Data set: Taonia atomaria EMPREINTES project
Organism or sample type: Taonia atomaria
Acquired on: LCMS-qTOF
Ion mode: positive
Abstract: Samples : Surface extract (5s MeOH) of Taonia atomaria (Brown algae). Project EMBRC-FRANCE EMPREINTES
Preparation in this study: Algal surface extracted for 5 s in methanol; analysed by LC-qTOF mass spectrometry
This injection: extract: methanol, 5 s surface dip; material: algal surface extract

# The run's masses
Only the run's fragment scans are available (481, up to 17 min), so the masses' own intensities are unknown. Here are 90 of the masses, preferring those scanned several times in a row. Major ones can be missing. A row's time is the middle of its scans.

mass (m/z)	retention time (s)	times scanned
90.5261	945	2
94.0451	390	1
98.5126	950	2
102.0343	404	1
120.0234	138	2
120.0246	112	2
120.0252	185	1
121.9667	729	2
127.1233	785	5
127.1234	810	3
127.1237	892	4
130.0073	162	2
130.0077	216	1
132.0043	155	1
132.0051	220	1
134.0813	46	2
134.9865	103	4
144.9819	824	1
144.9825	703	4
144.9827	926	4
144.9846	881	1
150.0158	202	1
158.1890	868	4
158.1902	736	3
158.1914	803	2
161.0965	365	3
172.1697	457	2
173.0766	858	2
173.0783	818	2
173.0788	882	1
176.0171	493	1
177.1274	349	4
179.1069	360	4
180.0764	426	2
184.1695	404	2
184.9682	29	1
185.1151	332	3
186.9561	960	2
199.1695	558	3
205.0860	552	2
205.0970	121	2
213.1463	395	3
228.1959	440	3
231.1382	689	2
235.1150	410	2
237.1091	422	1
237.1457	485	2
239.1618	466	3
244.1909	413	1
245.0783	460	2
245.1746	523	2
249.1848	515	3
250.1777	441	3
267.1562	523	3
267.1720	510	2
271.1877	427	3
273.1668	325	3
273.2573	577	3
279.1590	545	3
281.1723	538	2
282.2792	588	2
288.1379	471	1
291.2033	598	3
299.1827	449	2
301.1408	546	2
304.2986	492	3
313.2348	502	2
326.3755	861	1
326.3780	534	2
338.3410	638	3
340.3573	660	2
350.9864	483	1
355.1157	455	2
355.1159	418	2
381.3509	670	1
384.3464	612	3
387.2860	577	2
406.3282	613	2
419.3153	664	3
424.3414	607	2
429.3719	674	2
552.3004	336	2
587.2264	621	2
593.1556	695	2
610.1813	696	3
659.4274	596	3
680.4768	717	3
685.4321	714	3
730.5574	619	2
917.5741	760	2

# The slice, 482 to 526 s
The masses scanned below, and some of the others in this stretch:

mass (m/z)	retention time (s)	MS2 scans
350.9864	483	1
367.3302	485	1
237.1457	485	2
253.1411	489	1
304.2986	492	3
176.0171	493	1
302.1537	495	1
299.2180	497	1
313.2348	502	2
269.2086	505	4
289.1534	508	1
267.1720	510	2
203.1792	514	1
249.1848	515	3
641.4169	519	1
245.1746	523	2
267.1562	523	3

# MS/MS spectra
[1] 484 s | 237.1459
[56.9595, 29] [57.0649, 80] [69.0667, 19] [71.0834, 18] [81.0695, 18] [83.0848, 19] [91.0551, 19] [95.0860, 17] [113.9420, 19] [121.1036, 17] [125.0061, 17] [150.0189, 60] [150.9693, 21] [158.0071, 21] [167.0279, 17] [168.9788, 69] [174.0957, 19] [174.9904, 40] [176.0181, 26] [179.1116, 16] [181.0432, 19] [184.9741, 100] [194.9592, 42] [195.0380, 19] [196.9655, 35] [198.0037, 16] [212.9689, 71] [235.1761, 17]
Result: Ion formula probably C12H22NaO3+. The call may need more than this one scan. Some main peaks are unassigned, so the spectrum may be mixed.

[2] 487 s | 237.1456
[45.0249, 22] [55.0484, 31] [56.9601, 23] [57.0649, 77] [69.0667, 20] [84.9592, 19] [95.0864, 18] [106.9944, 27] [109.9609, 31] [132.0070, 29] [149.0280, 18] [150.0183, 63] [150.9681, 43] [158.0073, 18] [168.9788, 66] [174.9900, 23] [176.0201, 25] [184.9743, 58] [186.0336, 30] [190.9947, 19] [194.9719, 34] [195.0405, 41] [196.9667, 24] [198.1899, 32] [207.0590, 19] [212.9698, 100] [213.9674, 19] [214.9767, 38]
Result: Low-mass fragments fit 95.0864 C7H11+.

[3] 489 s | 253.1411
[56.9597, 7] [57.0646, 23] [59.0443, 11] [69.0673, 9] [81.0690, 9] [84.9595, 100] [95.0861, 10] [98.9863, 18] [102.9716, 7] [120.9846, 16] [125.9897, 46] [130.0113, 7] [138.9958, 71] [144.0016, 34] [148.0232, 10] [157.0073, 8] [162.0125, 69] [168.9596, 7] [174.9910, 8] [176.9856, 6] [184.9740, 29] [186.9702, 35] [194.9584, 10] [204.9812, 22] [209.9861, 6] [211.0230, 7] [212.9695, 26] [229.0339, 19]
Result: Ion formula probably C14H21O4+. The call may need more than this one scan. Some main peaks are unassigned, so the spectrum may be mixed.

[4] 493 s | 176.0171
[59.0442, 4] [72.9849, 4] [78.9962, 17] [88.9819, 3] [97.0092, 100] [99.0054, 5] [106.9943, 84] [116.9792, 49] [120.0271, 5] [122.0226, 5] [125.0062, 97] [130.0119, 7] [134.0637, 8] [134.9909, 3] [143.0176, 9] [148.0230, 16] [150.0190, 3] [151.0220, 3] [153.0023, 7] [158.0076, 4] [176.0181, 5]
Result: Neutral losses: CO to 148.0230. Candidate ion formulas, none certain: C6H7FNO2S+, score 0.28.

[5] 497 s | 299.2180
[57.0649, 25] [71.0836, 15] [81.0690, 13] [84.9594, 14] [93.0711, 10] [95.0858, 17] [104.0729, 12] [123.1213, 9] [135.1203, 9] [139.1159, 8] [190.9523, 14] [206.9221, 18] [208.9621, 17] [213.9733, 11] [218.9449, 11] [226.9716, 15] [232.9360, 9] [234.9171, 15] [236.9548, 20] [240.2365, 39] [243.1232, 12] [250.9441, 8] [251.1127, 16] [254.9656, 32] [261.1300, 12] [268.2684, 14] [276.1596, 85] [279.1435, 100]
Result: Low-mass fragments fit 95.0858 C7H11+, 93.0711 C7H9+.

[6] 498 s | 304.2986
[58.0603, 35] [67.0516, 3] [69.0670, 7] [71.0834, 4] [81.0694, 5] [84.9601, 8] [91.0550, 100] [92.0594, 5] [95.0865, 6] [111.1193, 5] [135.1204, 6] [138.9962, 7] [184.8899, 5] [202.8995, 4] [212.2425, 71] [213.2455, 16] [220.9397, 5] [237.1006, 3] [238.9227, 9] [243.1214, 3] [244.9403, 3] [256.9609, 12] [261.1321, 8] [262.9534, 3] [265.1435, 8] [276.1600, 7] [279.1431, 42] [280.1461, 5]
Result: Low-mass fragments fit 95.0865 C7H11+, 91.0550 C7H7+. Often a marker: 91.0550 (benzyl or tropylium); isomers are possible.

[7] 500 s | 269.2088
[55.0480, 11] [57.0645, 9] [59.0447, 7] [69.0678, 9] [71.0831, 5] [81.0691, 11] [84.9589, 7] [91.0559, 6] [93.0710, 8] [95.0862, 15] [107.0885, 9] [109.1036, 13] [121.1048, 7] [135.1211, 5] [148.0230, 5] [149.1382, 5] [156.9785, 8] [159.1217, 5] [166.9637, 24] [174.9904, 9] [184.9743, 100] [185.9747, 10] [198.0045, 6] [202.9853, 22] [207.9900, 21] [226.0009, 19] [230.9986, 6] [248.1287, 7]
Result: No annotation.

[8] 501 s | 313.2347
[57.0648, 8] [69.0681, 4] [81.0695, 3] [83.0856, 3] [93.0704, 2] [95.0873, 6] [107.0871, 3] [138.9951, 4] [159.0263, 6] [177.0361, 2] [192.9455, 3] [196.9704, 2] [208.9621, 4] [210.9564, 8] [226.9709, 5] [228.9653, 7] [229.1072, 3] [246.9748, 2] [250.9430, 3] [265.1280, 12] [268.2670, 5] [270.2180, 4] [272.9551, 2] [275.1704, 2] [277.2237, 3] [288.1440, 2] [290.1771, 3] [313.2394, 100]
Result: Low-mass fragments fit 93.0704 C7H9+, 83.0856 C6H11+, 81.0695 C6H9+.

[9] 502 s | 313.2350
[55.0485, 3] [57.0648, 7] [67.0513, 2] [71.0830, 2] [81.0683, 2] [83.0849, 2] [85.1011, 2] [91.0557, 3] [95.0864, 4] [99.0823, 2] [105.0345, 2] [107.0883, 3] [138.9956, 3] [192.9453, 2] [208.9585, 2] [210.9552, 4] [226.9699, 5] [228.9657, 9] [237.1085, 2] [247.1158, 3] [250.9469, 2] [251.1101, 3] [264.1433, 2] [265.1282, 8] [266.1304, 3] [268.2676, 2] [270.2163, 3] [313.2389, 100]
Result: Ion formula probably C18H33O4+. The call may need more than this one scan.

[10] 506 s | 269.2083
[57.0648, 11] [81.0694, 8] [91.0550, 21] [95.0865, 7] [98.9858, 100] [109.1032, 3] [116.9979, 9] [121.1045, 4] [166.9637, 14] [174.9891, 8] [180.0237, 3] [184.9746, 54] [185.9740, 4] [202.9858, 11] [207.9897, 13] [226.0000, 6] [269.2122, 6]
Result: No confident match or formula.

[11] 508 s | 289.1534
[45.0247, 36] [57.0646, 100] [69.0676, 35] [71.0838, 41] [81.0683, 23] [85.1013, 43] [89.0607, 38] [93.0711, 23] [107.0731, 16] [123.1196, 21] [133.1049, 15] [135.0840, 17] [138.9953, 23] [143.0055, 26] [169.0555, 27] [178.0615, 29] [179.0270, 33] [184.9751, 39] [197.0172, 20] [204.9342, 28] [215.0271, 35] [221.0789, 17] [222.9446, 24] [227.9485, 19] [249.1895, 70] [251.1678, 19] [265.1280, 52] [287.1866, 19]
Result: Composition C12H27NaO4P+; not identified further. This ion alone may not settle the call. Some main peaks are unassigned, so the spectrum may be mixed.

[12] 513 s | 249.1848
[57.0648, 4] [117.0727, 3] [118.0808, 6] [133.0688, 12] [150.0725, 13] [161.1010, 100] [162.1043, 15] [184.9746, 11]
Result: Ion formula probably C16H25O2+. This scan alone may not settle the call. Some main peaks are unassigned, so the spectrum may be mixed.

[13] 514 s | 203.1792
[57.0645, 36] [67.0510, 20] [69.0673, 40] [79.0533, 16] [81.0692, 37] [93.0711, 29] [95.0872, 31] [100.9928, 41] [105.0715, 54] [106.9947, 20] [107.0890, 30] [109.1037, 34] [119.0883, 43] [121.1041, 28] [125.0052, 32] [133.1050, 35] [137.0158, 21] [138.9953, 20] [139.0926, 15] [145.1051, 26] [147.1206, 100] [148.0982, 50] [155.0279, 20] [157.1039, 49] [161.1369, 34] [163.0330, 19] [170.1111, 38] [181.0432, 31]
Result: Ion formula probably C15H23+. Some main peaks are unassigned, so the spectrum may be mixed.

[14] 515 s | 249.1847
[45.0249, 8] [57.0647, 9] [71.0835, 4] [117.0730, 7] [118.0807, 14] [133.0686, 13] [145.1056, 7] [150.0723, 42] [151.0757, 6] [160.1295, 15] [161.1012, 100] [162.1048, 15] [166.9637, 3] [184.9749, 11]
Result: Ion formula probably C16H25O2+. This scan alone may not settle the call. Some main peaks are unassigned, so the spectrum may be mixed.

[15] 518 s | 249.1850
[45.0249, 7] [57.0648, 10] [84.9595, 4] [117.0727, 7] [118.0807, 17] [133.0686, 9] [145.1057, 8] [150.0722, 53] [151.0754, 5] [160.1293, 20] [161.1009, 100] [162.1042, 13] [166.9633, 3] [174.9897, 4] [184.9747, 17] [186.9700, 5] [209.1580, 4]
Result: Ion formula probably C16H25O2+. This scan alone may not settle the call. Some main peaks are unassigned, so the spectrum may be mixed.

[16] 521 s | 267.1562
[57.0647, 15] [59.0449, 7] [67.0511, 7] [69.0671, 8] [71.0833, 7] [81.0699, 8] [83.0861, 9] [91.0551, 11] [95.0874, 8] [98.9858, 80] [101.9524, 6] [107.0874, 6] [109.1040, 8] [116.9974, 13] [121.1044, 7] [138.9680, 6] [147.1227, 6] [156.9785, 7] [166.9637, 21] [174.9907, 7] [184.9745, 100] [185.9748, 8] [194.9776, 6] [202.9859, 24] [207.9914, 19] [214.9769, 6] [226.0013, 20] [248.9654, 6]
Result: Composition C13H24NaO4+; not identified further. This ion alone may not settle the call. Some main peaks are unassigned, so the spectrum may be mixed.

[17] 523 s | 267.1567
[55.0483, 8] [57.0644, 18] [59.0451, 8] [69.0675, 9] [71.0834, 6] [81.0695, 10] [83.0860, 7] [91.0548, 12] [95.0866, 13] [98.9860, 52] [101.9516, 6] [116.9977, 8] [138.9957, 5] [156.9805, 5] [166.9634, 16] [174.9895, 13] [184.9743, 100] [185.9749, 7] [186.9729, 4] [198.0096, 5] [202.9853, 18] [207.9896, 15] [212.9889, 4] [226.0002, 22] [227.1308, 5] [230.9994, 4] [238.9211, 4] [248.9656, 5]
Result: Ion formula probably C13H24NaO4+. Some main peaks are unassigned, so the spectrum may be mixed.

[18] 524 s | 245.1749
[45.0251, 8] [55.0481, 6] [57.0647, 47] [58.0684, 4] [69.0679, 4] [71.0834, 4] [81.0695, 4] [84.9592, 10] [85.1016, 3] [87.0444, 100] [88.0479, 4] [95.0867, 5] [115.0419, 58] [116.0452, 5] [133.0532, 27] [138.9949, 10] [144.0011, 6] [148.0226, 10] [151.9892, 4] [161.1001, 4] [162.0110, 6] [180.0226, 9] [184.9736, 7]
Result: C13H25O4+; most likely C13H24O4 as [M+H]+. No structure assigned. Some main peaks are unassigned, so the spectrum may be mixed.

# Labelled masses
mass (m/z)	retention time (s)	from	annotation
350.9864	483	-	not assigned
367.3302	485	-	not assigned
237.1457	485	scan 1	tentatively C12H22NaO3+ (the spectrum may be mixed)
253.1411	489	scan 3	tentatively C14H21O4+ (the spectrum may be mixed)
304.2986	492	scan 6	not assigned
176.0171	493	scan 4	not assigned
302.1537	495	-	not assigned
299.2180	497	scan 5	not assigned
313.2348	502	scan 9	tentatively C18H33O4+
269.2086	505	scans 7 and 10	not assigned
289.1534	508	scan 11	probably C12H27NaO4P+ (the spectrum may be mixed)
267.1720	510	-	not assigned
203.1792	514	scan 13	tentatively C15H23+ (the spectrum may be mixed)
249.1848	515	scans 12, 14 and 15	tentatively C16H25O2+ (the spectrum may be mixed)
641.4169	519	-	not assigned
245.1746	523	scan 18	probably C13H24O4 [M+H]+ (the spectrum may be mixed)
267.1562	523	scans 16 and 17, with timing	probably [M+Na]+ of the molecule that gives 245.1746 (C13H24O4)

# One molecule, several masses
- At 523 s, 2 masses probably come from one molecule, C13H24O4: 245.1746 [M+H]+ and 267.1562 [M+Na]+.